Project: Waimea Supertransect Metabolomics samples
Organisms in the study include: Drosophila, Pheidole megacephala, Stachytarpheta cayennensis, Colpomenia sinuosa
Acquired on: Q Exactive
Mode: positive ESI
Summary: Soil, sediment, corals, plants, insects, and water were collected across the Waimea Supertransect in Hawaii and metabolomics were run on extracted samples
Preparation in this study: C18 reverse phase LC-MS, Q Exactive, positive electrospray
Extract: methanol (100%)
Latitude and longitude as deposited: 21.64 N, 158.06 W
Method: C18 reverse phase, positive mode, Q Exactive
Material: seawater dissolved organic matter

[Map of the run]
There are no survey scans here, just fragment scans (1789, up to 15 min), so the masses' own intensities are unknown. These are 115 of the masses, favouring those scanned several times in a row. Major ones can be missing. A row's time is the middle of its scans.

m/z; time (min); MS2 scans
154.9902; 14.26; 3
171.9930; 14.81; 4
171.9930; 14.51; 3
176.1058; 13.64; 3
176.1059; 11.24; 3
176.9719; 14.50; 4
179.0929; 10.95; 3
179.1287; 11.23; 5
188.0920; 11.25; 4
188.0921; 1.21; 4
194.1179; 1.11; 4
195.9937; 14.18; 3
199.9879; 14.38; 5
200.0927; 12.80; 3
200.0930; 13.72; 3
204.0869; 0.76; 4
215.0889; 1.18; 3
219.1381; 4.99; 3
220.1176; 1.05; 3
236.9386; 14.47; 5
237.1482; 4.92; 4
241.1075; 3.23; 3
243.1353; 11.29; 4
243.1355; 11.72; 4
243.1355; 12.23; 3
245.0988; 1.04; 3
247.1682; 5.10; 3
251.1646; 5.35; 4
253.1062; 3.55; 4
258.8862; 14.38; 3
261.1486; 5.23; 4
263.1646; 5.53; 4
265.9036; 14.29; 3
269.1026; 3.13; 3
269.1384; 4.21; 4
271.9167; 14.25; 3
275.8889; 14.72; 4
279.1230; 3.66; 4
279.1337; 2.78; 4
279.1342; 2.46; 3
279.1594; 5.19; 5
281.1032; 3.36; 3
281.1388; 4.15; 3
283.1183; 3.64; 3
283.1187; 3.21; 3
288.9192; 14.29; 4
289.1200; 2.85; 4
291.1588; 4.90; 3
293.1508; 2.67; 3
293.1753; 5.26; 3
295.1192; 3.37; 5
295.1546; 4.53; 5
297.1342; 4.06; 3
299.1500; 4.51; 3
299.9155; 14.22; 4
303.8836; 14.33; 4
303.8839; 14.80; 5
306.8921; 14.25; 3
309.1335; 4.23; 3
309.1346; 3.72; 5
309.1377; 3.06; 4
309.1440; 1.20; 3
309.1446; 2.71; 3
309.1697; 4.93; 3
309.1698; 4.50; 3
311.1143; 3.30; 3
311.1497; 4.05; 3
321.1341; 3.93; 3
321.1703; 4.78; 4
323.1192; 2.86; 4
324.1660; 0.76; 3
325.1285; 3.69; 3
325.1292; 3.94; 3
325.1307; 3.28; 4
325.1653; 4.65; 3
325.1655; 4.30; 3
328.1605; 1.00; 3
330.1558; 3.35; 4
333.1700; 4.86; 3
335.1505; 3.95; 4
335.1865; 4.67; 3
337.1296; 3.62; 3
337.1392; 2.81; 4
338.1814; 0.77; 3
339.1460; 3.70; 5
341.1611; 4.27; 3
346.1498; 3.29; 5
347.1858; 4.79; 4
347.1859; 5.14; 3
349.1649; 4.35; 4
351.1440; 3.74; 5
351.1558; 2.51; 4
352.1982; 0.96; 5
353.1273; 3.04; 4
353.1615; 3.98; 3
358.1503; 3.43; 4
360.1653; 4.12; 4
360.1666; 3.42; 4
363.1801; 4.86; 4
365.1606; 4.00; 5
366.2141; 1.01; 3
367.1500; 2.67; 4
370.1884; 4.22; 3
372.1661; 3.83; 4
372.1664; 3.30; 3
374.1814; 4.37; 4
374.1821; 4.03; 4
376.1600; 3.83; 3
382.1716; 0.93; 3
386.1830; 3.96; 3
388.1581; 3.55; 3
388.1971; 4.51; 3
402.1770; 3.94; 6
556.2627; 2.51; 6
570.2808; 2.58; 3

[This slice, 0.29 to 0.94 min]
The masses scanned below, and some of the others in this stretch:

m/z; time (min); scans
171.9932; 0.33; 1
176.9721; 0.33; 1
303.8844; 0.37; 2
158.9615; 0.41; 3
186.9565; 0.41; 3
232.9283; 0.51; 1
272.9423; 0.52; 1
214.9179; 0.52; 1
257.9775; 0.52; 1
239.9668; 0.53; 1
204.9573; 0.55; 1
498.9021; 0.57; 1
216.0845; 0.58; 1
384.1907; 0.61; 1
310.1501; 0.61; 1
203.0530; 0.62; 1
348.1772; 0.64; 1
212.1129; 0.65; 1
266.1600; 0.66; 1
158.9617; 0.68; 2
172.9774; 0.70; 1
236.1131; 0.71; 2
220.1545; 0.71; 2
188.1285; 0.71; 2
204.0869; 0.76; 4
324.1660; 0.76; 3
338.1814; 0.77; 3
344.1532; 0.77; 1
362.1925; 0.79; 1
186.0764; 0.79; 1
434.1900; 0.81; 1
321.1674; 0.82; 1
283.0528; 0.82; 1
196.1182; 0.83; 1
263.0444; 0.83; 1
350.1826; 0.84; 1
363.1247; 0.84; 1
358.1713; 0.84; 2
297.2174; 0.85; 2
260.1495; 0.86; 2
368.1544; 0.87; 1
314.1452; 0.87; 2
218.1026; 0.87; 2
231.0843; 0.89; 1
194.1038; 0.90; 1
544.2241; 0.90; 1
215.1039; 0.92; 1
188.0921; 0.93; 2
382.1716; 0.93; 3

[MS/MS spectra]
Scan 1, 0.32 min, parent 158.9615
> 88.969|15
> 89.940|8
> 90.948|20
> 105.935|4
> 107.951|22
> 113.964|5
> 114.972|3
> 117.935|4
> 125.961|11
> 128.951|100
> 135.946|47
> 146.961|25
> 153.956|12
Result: Reads as salt cluster ion. Estimated probability 0.80.

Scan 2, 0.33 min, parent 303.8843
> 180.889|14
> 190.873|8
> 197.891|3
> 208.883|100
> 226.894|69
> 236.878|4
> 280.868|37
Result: Reads as inorganic or metal-containing ion. Estimated probability 0.80.

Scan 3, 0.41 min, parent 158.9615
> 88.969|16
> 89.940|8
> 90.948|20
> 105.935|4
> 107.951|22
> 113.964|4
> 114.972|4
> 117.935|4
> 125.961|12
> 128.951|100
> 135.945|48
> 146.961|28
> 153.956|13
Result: Reads as salt cluster ion. Estimated probability 0.80.

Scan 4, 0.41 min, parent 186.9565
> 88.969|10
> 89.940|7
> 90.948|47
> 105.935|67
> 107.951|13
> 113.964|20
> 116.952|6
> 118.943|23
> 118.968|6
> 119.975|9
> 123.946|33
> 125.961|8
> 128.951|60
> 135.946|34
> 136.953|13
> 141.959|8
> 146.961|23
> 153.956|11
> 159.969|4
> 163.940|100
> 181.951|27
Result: Reads as inorganic or metal-containing ion. Estimated probability 0.80.

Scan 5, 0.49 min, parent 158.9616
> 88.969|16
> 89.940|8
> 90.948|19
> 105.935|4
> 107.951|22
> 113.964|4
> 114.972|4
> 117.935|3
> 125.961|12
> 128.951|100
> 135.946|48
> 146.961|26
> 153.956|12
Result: Reads as salt cluster ion. Estimated probability 0.80.

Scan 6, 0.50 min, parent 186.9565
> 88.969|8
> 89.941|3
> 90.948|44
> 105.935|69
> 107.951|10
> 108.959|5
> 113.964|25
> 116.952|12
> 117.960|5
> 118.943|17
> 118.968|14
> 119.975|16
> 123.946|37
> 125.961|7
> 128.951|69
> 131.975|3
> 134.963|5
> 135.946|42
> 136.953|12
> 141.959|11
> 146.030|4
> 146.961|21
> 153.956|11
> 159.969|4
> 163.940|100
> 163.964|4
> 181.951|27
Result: Reads as inorganic or metal-containing ion. Estimated probability 0.80.

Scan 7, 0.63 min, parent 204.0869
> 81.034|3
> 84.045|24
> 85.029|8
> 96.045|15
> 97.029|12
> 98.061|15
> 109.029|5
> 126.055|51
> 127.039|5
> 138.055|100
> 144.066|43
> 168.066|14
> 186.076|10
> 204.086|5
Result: The ion is C8H14NO5+. May be an in-source fragment. Estimated probability 1.00.
Assigned peaks:
- 204.086: C8H14NO5+ precursor
- 186.076: C8H12NO4+
- 168.066: C8H10NO3+
- 144.066: C6H10NO3+
- 138.055: C7H8NO2+
- 127.039: C6H7O3+
- 126.055: C6H8NO2+
- 109.029: C6H5O2+
- 98.061: C5H8NO+
- 97.029: C5H5O2+
- 96.045: C5H6NO+
- 85.029: C4H5O2+
- 84.045: C4H6NO+

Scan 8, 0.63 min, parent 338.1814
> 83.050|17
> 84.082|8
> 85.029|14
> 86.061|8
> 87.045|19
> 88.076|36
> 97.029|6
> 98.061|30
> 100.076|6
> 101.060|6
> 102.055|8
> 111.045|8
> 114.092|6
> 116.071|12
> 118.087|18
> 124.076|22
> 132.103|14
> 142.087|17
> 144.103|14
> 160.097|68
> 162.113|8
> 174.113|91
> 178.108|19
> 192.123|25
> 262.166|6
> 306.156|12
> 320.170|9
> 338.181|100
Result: The ion is C14H28NO8+. Estimated probability 0.99.
Assigned peaks:
- 338.181: C14H28NO8+ precursor
- 320.170: C14H26NO7+
- 306.156: C13H24NO7+
- 262.166: C12H24NO5+
- 192.123: C8H18NO4+
- 178.108: C7H16NO4+
- 174.113: C8H16NO3+
- 162.113: C7H16NO3+
- 160.097: C7H14NO3+
- 144.103: C7H14NO2+
- 142.087: C7H12NO2+
- 132.103: C6H14NO2+
- 124.076: C7H10NO+
- 118.087: C5H12NO2+
- 116.071: C5H10NO2+
- 114.092: C6H12NO+
- 111.045: C6H7O2+
- 102.055: C4H8NO2+
- 101.060: C5H9O2+
- 100.076: C5H10NO+
- 98.061: C5H8NO+
- 97.029: C5H5O2+
- 88.076: C4H10NO+
- 87.045: C4H7O2+
- 86.061: C4H8NO+
- 85.029: C4H5O2+
- 84.082: C5H10N+
- 83.050: C5H7O+

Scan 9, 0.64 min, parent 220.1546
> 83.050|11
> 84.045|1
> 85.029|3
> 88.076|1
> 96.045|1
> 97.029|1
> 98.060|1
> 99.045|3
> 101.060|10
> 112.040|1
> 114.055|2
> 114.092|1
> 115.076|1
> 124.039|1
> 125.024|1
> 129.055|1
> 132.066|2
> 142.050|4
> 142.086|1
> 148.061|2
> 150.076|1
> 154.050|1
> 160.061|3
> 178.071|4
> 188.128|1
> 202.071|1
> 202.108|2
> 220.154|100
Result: Best ion formula, uncertain: C10H22NO4+. Estimated probability 0.82.
Assigned peaks:
- 220.154: C10H22NO4+ precursor
- 188.128: C9H18NO3+
- 150.076: C5H12NO4+
- 148.061: C5H10NO4+
- 142.086: C7H12NO2+
- 132.066: C5H10NO3+
- 115.076: C6H11O2+
- 114.092: C6H12NO+
- 114.055: C5H8NO2+
- 112.040: C5H6NO2+
- 101.060: C5H9O2+
- 99.045: C5H7O2+
- 98.060: C5H8NO+
- 97.029: C5H5O2+
- 96.045: C5H6NO+
- 88.076: C4H10NO+
- 85.029: C4H5O2+
- 84.045: C4H6NO+
- 83.050: C5H7O+

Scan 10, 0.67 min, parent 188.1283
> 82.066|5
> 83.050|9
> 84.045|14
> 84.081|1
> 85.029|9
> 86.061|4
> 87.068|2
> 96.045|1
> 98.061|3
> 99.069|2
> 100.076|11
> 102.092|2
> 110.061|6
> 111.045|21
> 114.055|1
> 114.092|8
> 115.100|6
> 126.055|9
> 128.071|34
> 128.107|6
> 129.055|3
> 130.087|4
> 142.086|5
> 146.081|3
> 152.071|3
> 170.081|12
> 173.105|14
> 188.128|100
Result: The ion is C9H18NO3+. Estimated probability 0.99.
Assigned peaks:
- 188.128: C9H18NO3+ precursor
- 146.081: C6H12NO3+
- 142.086: C7H12NO2+
- 130.087: C6H12NO2+
- 129.055: C6H9O3+
- 128.107: C7H14NO+
- 128.071: C6H10NO2+
- 126.055: C6H8NO2+
- 114.092: C6H12NO+
- 111.045: C6H7O2+
- 110.061: C6H8NO+
- 102.092: C5H12NO+
- 100.076: C5H10NO+
- 98.061: C5H8NO+
- 86.061: C4H8NO+
- 85.029: C4H5O2+
- 84.081: C5H10N+
- 84.045: C4H6NO+
- 83.050: C5H7O+
- 82.066: C5H8N+

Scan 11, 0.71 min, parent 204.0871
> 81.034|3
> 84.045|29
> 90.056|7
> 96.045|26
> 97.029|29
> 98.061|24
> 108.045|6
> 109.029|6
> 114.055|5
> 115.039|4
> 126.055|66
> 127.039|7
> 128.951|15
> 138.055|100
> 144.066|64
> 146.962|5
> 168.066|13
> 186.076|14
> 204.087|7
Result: The ion is C8H14NO5+. Estimated probability 1.00. Likely class: Organooxygen compounds. May be an in-source fragment.
Assigned peaks:
- 204.087: C8H14NO5+ precursor
- 186.076: C8H12NO4+
- 168.066: C8H10NO3+
- 144.066: C6H10NO3+
- 138.055: C7H8NO2+
- 127.039: C6H7O3+
- 126.055: C6H8NO2+
- 115.039: C5H7O3+
- 114.055: C5H8NO2+
- 109.029: C6H5O2+
- 108.045: C6H6NO+
- 98.061: C5H8NO+
- 97.029: C5H5O2+
- 96.045: C5H6NO+
- 90.056: C3H8NO2+
- 84.045: C4H6NO+

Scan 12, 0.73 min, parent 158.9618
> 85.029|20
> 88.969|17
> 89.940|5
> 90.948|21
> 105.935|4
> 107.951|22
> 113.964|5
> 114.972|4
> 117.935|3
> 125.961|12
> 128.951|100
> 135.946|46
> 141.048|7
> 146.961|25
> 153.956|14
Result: Reads as salt cluster ion. Estimated probability 0.80.

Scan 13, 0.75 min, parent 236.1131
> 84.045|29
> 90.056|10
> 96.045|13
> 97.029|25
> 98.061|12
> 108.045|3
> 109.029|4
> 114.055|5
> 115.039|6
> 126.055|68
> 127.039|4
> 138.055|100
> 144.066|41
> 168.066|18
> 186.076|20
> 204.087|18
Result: Likely Methyl 2-acetamido-2-deoxy-glucopyranoside, COC1OC(CO)C(O)C(O)C1NC(C)=O or a close isomer (C9H17NO6, [M+H]+). Estimated probability 0.78.
Assigned peaks:
- 204.087: C8H14NO5+
- 186.076: C8H12NO4+
- 168.066: C8H10NO3+
- 144.066: C6H10NO3+
- 138.055: C7H8NO2+
- 126.055: C6H8NO2+
- 115.039: C5H7O3+
- 114.055: C5H8NO2+
- 109.029: C6H5O2+
- 98.061: C5H8NO+
- 97.029: C5H5O2+
- 96.045: C5H6NO+
- 90.056: C3H8NO2+
- 84.045: C4H6NO+

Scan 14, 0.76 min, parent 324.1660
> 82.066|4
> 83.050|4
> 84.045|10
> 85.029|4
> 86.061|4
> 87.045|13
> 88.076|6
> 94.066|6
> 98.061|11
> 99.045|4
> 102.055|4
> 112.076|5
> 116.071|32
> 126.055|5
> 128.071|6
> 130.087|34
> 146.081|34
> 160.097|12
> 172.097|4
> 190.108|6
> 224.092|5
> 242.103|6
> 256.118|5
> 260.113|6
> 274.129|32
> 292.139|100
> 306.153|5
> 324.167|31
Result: The ion is C13H26NO8+. Estimated probability 1.00. Likely class: Organooxygen compounds.
Assigned peaks:
- 324.167: C13H26NO8+ precursor
- 292.139: C12H22NO7+
- 274.129: C12H20NO6+
- 260.113: C11H18NO6+
- 256.118: C12H18NO5+
- 242.103: C11H16NO5+
- 224.092: C11H14NO4+
- 190.108: C8H16NO4+
- 172.097: C8H14NO3+
- 160.097: C7H14NO3+
- 146.081: C6H12NO3+
- 130.087: C6H12NO2+
- 128.071: C6H10NO2+
- 126.055: C6H8NO2+
- 116.071: C5H10NO2+
- 112.076: C6H10NO+
- 102.055: C4H8NO2+
- 99.045: C5H7O2+
- 98.061: C5H8NO+
- 94.066: C6H8N+
- 88.076: C4H10NO+
- 87.045: C4H7O2+
- 86.061: C4H8NO+
- 85.029: C4H5O2+
- 84.045: C4H6NO+

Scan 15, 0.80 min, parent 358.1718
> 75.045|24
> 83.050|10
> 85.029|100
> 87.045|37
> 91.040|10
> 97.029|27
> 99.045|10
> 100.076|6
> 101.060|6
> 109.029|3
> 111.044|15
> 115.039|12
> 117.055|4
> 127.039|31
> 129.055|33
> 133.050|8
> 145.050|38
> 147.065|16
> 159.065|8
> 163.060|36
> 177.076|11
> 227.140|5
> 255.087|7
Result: C13H28NO10+; most likely C13H24O10 as [M+NH4]+. No structure assigned. Estimated probability 0.99.
Assigned peaks:
- 255.087: C12H15O6+
- 177.076: C7H13O5+
- 163.060: C6H11O5+
- 159.065: C7H11O4+
- 147.065: C6H11O4+
- 145.050: C6H9O4+
- 133.050: C5H9O4+
- 129.055: C6H9O3+
- 127.039: C6H7O3+
- 117.055: C5H9O3+
- 115.039: C5H7O3+
- 111.044: C6H7O2+
- 101.060: C5H9O2+
- 99.045: C5H7O2+
- 97.029: C5H5O2+
- 91.040: C3H7O3+
- 87.045: C4H7O2+
- 85.029: C4H5O2+
- 83.050: C5H7O+
- 75.045: C3H7O2+

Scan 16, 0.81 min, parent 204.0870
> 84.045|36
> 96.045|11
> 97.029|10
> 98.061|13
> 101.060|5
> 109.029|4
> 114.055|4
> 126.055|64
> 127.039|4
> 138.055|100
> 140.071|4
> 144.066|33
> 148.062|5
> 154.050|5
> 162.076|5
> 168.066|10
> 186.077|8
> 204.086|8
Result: The ion is C8H14NO5+. Estimated probability 1.00. Likely class: Organooxygen compounds. May be an in-source fragment.
Assigned peaks:
- 204.086: C8H14NO5+ precursor
- 186.077: C8H12NO4+
- 168.066: C8H10NO3+
- 162.076: C6H12NO4+
- 154.050: C7H8NO3+
- 148.062: C5H10NO4+
- 144.066: C6H10NO3+
- 140.071: C7H10NO2+
- 138.055: C7H8NO2+
- 127.039: C6H7O3+
- 126.055: C6H8NO2+
- 109.029: C6H5O2+
- 101.060: C5H9O2+
- 98.061: C5H8NO+
- 97.029: C5H5O2+
- 96.045: C5H6NO+
- 84.045: C4H6NO+

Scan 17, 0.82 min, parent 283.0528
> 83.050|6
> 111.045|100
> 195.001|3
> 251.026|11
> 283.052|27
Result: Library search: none. Formula candidates: C17H12ClO2+, score 0.67; C7H15N4O4S2+, score 0.13. Assuming C17H12ClO2+: fragment formulas: 251.026 C16H8ClO+, 111.045 C6H7O2+, 83.050 C5H7O+. Losses from the precursor: CH4O to 251.026.

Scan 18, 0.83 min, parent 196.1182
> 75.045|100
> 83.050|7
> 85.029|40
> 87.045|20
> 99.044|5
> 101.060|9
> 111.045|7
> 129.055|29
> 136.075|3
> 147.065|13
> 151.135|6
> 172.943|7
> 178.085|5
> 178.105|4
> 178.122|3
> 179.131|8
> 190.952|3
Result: The ion is C7H18NO5+. Estimated probability 0.98. Likely class: Organooxygen compounds. A better scan would help confirm this.
Assigned peaks:
- 147.065: C6H11O4+
- 129.055: C6H9O3+
- 111.045: C6H7O2+
- 101.060: C5H9O2+
- 99.044: C5H7O2+
- 87.045: C4H7O2+
- 85.029: C4H5O2+
- 83.050: C5H7O+
- 75.045: C3H7O2+

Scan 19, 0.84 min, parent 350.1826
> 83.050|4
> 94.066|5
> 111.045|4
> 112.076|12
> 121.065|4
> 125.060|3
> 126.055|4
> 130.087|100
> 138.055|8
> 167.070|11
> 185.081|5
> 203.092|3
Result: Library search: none. Formula candidates: C15H28NO8+, score 0.47. Fragments with one fitting formula: 94.066 C6H8N+.

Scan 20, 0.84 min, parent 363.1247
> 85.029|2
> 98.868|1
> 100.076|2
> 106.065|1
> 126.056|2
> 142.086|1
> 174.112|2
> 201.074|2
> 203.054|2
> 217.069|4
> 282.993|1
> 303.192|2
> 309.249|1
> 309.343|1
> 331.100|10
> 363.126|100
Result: Elutes with scan 15, and together they fit one molecule, C13H24O10, as [M+NH4]+ there and [M+Na]+ here. That would make the ion C13H24NaO10+.
Assigned peaks:
- 363.126: C13H24NaO10+ precursor
- 331.100: C12H20NaO9+
- 217.069: C7H14NaO6+
- 203.054: C6H12NaO6+
- 201.074: C7H14NaO5+
- 85.029: C4H5O2+

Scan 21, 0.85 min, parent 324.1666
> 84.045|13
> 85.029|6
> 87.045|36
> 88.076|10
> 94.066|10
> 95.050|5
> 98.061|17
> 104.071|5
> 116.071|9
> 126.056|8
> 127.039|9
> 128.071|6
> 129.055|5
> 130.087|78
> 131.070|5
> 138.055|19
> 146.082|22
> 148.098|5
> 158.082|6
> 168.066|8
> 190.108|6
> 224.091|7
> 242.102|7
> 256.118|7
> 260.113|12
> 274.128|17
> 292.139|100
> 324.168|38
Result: C13H26NO8+; most likely C13H25NO8 as [M+H]+. No structure assigned. Estimated probability 0.97. Likely class: Organooxygen compounds.
Assigned peaks:
- 324.168: C13H26NO8+ precursor
- 292.139: C12H22NO7+
- 274.128: C12H20NO6+
- 260.113: C11H18NO6+
- 256.118: C12H18NO5+
- 242.102: C11H16NO5+
- 190.108: C8H16NO4+
- 168.066: C8H10NO3+
- 158.082: C7H12NO3+
- 148.098: C6H14NO3+
- 146.082: C6H12NO3+
- 138.055: C7H8NO2+
- 131.070: C6H11O3+
- 130.087: C6H12NO2+
- 129.055: C6H9O3+
- 128.071: C6H10NO2+
- 127.039: C6H7O3+
- 126.056: C6H8NO2+
- 116.071: C5H10NO2+
- 104.071: C4H10NO2+
- 98.061: C5H8NO+
- 95.050: C6H7O+
- 94.066: C6H8N+
- 88.076: C4H10NO+
- 87.045: C4H7O2+
- 85.029: C4H5O2+
- 84.045: C4H6NO+

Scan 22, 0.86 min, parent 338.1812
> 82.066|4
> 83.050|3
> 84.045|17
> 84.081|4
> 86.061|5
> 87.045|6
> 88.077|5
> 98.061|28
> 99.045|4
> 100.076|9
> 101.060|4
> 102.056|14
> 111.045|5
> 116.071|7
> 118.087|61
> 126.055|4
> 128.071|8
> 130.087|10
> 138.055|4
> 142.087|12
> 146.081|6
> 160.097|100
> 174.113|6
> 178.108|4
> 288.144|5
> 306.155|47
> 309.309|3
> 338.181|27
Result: C14H28NO8+; most likely C14H27NO8 as [M+H]+. No structure assigned. Estimated probability 0.96.
Assigned peaks:
- 338.181: C14H28NO8+ precursor
- 306.155: C13H24NO7+
- 288.144: C13H22NO6+
- 174.113: C8H16NO3+
- 160.097: C7H14NO3+
- 146.081: C6H12NO3+
- 142.087: C7H12NO2+
- 130.087: C6H12NO2+
- 128.071: C6H10NO2+
- 118.087: C5H12NO2+
- 116.071: C5H10NO2+
- 111.045: C6H7O2+
- 102.056: C4H8NO2+
- 100.076: C5H10NO+
- 98.061: C5H8NO+
- 88.077: C4H10NO+
- 87.045: C4H7O2+
- 86.061: C4H8NO+
- 84.045: C4H6NO+

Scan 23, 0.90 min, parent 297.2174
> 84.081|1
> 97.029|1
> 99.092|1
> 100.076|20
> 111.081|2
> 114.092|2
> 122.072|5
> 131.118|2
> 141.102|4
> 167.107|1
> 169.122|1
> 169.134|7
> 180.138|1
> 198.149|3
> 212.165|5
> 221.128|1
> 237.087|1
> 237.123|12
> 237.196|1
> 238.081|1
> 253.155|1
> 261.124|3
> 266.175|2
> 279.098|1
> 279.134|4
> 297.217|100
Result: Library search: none. No formula scored well. Fragments with one fitting formula: 99.092 C5H11N2+, 84.081 C5H10N+.

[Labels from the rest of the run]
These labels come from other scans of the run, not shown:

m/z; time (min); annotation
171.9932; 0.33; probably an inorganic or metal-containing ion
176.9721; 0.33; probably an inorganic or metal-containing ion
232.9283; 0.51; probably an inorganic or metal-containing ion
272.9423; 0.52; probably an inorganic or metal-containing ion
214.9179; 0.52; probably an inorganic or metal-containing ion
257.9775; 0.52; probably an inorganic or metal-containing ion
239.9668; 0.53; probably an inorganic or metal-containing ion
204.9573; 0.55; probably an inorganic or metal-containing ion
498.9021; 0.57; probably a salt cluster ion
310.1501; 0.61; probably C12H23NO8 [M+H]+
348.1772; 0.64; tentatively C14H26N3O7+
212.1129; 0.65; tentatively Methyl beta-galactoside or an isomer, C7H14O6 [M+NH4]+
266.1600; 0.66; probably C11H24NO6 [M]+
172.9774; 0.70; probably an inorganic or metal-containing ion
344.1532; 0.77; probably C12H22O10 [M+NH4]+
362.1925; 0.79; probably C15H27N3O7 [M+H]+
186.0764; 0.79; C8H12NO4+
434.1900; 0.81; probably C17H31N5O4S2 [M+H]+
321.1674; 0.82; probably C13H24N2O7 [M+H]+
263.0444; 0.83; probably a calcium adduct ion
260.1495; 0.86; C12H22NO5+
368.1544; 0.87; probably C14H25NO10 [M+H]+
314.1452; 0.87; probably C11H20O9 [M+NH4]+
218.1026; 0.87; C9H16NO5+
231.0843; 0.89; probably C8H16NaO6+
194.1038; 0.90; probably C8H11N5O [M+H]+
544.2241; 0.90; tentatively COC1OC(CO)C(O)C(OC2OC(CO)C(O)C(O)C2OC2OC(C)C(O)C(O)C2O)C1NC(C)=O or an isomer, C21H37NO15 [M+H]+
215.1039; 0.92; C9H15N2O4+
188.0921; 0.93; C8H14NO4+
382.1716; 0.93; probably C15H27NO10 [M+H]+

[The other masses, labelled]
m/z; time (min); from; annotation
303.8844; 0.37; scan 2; probably an inorganic or metal-containing ion
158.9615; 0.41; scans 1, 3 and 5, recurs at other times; probably a salt cluster ion (perhaps background, or a peak's tail)
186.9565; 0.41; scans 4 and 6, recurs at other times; probably an inorganic or metal-containing ion (perhaps background, or a peak's tail)
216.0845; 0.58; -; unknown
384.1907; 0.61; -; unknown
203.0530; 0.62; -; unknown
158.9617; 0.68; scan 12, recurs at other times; probably a salt cluster ion (perhaps background, or a peak's tail)
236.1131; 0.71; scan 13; likely Methyl 2-acetamido-2-deoxy-glucopyranoside or an isomer, C9H17NO6 [M+H]+
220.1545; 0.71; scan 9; tentatively C10H22NO4+
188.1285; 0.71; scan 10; C9H18NO3+
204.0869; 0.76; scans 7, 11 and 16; C8H14NO5+
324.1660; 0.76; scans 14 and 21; probably C13H25NO8 [M+H]+
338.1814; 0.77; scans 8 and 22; probably C14H27NO8 [M+H]+
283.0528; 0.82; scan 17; unknown
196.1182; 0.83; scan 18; probably C7H18NO5+
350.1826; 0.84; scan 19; unknown
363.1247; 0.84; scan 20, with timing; probably [M+Na]+ of the molecule that gives 358.1713 (C13H24O10)
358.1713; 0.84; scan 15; probably C13H24O10 [M+NH4]+
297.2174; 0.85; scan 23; unknown

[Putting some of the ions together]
- At 0.84 min, 2 masses probably come from one molecule, C13H24O10: 358.1713 [M+NH4]+ and 363.1247 [M+Na]+.